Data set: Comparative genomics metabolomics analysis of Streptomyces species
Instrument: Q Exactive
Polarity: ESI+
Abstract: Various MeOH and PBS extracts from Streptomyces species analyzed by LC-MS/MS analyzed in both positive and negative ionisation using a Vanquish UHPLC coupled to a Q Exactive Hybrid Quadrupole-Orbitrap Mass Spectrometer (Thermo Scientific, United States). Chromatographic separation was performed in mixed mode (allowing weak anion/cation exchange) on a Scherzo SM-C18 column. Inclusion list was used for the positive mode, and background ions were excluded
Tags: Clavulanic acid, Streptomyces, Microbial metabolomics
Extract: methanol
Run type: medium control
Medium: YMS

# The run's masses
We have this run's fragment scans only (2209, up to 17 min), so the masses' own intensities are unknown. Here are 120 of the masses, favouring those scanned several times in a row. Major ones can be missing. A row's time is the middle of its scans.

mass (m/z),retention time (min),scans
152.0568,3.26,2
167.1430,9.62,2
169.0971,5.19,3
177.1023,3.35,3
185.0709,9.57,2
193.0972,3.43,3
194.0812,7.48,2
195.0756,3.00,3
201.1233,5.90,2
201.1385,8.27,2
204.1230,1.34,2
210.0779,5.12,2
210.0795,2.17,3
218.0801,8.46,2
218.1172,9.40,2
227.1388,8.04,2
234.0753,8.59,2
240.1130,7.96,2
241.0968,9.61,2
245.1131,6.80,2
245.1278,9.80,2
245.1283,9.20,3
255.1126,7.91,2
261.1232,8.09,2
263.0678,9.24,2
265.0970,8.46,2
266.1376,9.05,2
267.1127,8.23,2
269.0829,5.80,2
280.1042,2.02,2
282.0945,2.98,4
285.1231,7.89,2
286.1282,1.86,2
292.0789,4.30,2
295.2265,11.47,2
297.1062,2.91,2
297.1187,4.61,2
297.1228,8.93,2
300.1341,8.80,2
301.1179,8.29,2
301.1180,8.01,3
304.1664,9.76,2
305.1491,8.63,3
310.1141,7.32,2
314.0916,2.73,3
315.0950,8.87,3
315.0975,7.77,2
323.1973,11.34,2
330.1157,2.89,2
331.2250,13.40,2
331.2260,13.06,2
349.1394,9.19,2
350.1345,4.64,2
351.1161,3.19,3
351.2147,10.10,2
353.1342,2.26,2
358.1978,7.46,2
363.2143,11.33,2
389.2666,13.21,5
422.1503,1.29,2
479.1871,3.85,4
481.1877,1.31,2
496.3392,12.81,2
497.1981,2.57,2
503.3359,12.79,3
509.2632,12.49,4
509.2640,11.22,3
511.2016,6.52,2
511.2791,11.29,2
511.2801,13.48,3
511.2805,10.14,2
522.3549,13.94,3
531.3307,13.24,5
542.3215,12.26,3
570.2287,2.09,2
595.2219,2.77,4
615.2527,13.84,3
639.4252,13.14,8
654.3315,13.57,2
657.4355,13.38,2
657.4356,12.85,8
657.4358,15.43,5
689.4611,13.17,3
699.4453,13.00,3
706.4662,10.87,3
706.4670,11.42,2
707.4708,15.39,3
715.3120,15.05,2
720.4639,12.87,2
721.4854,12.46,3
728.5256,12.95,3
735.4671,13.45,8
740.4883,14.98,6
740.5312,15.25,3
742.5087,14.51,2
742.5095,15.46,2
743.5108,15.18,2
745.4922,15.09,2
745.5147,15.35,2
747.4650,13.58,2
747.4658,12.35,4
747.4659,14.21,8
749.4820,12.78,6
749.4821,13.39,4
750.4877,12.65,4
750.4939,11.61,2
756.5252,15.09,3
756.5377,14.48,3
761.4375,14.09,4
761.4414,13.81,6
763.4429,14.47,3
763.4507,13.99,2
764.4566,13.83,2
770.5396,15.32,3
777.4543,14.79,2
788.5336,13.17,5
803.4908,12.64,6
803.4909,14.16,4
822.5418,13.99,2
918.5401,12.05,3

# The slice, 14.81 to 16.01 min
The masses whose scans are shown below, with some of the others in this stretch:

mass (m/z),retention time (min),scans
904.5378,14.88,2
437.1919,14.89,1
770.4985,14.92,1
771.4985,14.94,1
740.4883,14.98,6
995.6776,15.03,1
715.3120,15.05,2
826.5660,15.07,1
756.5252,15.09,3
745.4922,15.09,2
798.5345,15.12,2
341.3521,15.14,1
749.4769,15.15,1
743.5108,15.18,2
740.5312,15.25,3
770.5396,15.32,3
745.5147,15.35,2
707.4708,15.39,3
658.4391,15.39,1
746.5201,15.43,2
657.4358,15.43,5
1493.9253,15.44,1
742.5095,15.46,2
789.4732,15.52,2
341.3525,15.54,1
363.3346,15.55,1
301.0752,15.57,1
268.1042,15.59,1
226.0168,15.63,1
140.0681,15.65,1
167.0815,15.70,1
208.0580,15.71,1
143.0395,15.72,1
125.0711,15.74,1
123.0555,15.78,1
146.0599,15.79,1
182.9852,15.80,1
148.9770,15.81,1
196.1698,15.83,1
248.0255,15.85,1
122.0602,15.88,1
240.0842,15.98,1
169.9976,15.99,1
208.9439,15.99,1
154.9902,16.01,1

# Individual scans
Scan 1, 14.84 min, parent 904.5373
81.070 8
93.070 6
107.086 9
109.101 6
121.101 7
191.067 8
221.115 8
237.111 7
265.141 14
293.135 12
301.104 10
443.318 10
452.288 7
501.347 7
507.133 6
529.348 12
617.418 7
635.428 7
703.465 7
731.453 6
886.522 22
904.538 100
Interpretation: Fragments with one fitting formula: 121.101 C9H13+, 109.101 C8H13+, 93.070 C7H9+, 81.070 C6H9+.

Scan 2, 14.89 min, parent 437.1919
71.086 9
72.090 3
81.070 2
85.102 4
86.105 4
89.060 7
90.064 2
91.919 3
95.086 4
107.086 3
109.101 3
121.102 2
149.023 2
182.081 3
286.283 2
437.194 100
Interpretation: Fragments with one fitting formula: 149.023 C8H5O3+, 109.101 C8H13+, 107.086 C8H11+, 89.060 C4H9O2+, 81.070 C6H9+.

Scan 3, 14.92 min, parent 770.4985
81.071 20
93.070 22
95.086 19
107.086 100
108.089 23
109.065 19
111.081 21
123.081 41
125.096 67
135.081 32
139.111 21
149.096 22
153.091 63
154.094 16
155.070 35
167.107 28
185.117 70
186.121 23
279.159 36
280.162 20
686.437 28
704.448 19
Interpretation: Fragments with one fitting formula: 155.070 C8H11O3+, 149.096 C10H13O+, 135.081 C9H11O+, 125.096 C8H13O+, 123.081 C8H11O+, 111.081 C7H11O+, 109.065 C7H9O+, 107.086 C8H11+, 95.086 C7H11+, 93.070 C7H9+.

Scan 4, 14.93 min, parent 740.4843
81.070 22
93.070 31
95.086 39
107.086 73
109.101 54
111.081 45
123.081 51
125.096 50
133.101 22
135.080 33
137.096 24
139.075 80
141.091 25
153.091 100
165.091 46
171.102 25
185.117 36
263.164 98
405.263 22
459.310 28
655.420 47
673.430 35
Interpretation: Fragments with one fitting formula: 171.102 C9H15O3+, 141.091 C8H13O2+, 137.096 C9H13O+, 135.080 C9H11O+, 133.101 C10H13+, 125.096 C8H13O+, 123.081 C8H11O+, 111.081 C7H11O+, 109.101 C8H13+, 107.086 C8H11+, 95.086 C7H11+, 93.070 C7H9+. Candidate ion formulas, none certain: C42H66N3O8+, score 0.20; C40H71NO9P+, score 0.18.

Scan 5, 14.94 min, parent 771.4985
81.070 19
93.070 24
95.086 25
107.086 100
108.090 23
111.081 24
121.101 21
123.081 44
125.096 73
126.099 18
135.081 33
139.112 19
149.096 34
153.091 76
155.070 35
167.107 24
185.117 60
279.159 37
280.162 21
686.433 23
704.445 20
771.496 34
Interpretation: Fragments with one fitting formula: 167.107 C10H15O2+, 155.070 C8H11O3+, 149.096 C10H13O+, 139.112 C9H15O+, 135.081 C9H11O+, 125.096 C8H13O+, 123.081 C8H11O+, 121.101 C9H13+, 111.081 C7H11O+, 107.086 C8H11+, 95.086 C7H11+, 93.070 C7H9+, 81.070 C6H9+.

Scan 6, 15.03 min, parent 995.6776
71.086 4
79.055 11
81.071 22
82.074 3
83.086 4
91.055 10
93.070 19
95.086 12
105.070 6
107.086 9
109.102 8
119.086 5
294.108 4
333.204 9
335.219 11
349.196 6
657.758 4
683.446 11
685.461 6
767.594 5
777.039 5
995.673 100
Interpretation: Fragments with one fitting formula: 119.086 C9H11+, 109.102 C8H13+, 107.086 C8H11+, 105.070 C8H9+, 95.086 C7H11+, 93.070 C7H9+, 91.055 C7H7+, 83.086 C6H11+.

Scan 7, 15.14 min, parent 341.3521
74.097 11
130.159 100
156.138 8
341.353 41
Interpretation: Ion C21H45N2O+, likely [M+H]+ of C21H44N2O; structure open. Estimated probability 0.97. Likely class: Organic carbonic acids and derivatives.
Possible structures for C21H44N2O [M+H]+ (probability):
1,1-dibutyl-3-dodecylurea, CCCCCCCCCCCCNC(=O)N(CCCC)CCCC: 0.48
not listed: 0.52
Annotated peaks:
m/z 341.353 C21H45N2O+ (precursor)
m/z 156.138 C9H18NO+ (C12H27N lost)
m/z 130.159 C8H20N+
m/z 74.097 C4H12N+

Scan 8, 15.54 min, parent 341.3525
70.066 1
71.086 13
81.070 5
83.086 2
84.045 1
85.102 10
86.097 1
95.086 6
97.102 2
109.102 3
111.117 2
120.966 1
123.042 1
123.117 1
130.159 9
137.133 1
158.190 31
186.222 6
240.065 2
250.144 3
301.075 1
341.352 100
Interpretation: Ion C21H45N2O+, likely [M+H]+ of C21H44N2O; structure open. Estimated probability 0.94.
Annotated peaks:
m/z 341.352 C21H45N2O+ (precursor)
m/z 186.222 C12H28N+ (C9H17NO lost)
m/z 158.190 C10H24N+ (C11H21NO lost)
m/z 130.159 C8H20N+
m/z 123.117 C9H15+
m/z 111.117 C8H15+
m/z 109.102 C8H13+
m/z 97.102 C7H13+
m/z 95.086 C7H11+
m/z 85.102 C6H13+
m/z 83.086 C6H11+
m/z 81.070 C6H9+
m/z 71.086 C5H11+

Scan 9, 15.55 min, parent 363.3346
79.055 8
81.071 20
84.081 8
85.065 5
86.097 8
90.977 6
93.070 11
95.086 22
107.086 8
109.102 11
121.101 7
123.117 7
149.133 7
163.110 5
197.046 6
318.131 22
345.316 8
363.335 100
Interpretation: Comes out with scan 8, and the two masses fit one molecule, C21H44N2O, as [M+H]+ there and [M+Na]+ here. So this ion is probably C21H44N2NaO+.
Annotated peaks:
m/z 363.335 C21H44N2NaO+ (precursor)
m/z 163.110 C9H16NaO+
m/z 149.133 C11H17+
m/z 123.117 C9H15+
m/z 121.101 C9H13+
m/z 109.102 C8H13+
m/z 107.086 C8H11+
m/z 95.086 C7H11+
m/z 93.070 C7H9+
m/z 86.097 C5H12N+
m/z 85.065 C5H9O+
m/z 84.081 C5H10N+
m/z 81.071 C6H9+
m/z 79.055 C6H7+

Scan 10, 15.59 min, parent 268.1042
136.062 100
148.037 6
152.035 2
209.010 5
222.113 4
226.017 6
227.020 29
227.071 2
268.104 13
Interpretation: Mass differences fit C5H8O4 to 136.062. Fragments with one fitting formula: 136.062 C5H6N5+. Candidate ion formulas, none certain: C10H14N5O4+, score 0.41.

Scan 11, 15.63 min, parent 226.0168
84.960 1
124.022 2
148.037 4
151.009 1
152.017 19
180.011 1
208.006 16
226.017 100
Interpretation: Ion C9H8NO4S+, likely [M+H]+ of C9H7NO4S; structure open. Estimated probability 0.92.
Annotated peaks:
m/z 226.017 C9H8NO4S+ (precursor)
m/z 208.006 C9H6NO3S+ (H2O lost)
m/z 180.011 C8H6NO2S+ (CH2O2 lost)
m/z 152.017 C7H6NOS+ (C2H2O3 lost)
m/z 124.022 C6H6NS+ (C3H2O4 lost)

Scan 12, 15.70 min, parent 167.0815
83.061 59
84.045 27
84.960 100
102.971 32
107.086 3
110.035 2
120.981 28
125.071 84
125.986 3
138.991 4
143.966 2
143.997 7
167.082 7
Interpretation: Ion formula C8H11N2O2+; adduct and structure open. This ion alone may not settle the call. Estimated probability 0.93.
Annotated peaks:
m/z 167.082 C8H11N2O2+ (precursor)
m/z 125.071 C6H9N2O+ (C2H2O lost)
m/z 84.045 C4H6NO+ (C4H5NO lost)
m/z 83.061 C4H7N2+ (C4H4O2 lost)

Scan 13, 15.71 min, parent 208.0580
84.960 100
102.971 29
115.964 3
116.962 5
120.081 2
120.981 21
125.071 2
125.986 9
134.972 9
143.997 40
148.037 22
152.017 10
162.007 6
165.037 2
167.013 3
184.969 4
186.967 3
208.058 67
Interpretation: Ion formula C8H11NNaO4+; adduct and structure open. This ion alone may not settle the call. Some main peaks are unassigned, so the spectrum may be mixed.

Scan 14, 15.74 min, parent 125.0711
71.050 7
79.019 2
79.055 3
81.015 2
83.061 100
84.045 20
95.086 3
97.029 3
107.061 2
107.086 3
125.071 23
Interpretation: Ion C6H9N2O+, likely [M+H]+ of C6H8N2O; structure open. Estimated probability 0.76.
Annotated peaks:
m/z 125.071 C6H9N2O+ (precursor)
m/z 84.045 C4H6NO+ (C2H3N lost)
m/z 83.061 C4H7N2+ (C2H2O lost)
m/z 71.050 C4H7O+ (C2H2N2 lost)

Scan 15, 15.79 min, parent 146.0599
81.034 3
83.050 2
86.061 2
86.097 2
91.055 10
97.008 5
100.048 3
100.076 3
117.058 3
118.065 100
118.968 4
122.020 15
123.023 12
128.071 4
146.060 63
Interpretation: Ion formula C9H8NO+; adduct and structure open. Estimated probability 1.00. Likely class: Indoles and derivatives.
Annotated peaks:
m/z 146.060 C9H8NO+ (precursor)
m/z 118.065 C8H8N+ (CO lost)
m/z 91.055 C7H7+ (C2HNO lost)

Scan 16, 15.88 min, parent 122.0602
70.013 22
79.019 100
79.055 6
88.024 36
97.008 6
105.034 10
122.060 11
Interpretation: Tentative composition C7H8NO+. This scan alone may not settle the call. Estimated probability 0.86.
Annotated peaks:
m/z 122.060 C7H8NO+ (precursor)
m/z 105.034 C7H5O+ (NH3 lost)
m/z 79.055 C6H7+ (HNCO lost)
m/z 79.019 C5H3O+ (C2H5N lost)

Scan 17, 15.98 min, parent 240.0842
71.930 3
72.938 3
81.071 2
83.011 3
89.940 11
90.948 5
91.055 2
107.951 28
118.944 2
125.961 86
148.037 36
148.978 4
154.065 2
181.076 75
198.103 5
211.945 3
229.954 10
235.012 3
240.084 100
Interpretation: Ion formula C9H15NNaO5+; adduct and structure open. This ion alone may not settle the call. Some main peaks are unassigned, so the spectrum may be mixed.

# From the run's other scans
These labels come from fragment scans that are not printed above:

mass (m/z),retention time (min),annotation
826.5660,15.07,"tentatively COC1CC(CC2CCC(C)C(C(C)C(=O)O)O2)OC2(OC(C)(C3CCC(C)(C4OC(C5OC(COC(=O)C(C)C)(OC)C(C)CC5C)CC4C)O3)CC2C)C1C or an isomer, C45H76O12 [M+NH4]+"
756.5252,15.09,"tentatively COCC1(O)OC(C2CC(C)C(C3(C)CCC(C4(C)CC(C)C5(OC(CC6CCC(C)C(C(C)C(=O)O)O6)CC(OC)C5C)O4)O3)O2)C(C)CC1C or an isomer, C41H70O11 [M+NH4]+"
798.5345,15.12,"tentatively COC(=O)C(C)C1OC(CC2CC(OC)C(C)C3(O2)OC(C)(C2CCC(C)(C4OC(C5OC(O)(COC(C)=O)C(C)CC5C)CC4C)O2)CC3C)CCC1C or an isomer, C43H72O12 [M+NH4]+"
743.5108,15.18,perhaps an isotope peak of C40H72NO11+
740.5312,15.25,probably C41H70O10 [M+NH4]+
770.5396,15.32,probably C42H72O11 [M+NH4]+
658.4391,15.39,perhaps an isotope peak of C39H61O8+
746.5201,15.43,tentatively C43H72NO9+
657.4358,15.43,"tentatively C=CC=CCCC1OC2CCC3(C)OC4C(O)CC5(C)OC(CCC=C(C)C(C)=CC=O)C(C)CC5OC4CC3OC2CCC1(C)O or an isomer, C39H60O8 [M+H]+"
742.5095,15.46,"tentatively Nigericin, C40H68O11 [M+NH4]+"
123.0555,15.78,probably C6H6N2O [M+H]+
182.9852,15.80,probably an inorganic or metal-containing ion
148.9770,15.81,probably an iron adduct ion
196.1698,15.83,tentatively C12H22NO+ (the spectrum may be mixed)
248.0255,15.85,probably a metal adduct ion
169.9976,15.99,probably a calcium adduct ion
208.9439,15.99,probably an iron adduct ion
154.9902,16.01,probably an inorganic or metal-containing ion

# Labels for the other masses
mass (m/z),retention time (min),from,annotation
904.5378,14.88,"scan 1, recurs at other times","unlabelled (perhaps background, or a peak's tail)"
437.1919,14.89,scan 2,unlabelled
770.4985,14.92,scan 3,unlabelled
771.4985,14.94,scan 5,unlabelled
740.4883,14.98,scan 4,unlabelled
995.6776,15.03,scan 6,unlabelled
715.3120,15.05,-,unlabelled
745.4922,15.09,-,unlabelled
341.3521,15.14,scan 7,probably C21H44N2O [M+H]+
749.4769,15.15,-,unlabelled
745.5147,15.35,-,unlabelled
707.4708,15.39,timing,probably [M+H-H2O]+ of the molecule that gives 742.5095 (tentatively Nigericin)
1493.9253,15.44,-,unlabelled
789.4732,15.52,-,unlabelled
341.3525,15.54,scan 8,probably C21H44N2O [M+H]+
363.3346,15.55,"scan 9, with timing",probably [M+Na]+ of the molecule that gives 341.3525 (C21H44N2O)
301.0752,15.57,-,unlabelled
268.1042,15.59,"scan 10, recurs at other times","unlabelled (perhaps background, or a peak's tail)"
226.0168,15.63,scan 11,probably C9H7NO4S [M+H]+
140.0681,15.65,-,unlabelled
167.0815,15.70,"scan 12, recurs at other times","probably C8H11N2O2+ (perhaps background, or a peak's tail)"
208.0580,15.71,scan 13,probably C8H11NNaO4+ (the spectrum may be mixed)
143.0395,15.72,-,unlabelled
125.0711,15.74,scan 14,probably C6H8N2O [M+H]+
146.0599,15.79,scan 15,C9H8NO+
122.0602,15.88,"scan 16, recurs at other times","tentatively C7H8NO+ (perhaps background, or a peak's tail)"
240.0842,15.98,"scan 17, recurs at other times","probably C9H15NNaO5+ (the spectrum may be mixed) (perhaps background, or a peak's tail)"

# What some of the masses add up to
- At 15.46 min, 2 masses probably come from one molecule, tentatively Nigericin (C40H68O11): 742.5095 [M+NH4]+ and 707.4708 [M+H-H2O]+.
- At 15.54 min, 2 masses probably come from one molecule, C21H44N2O: 341.3525 [M+H]+ and 363.3346 [M+Na]+.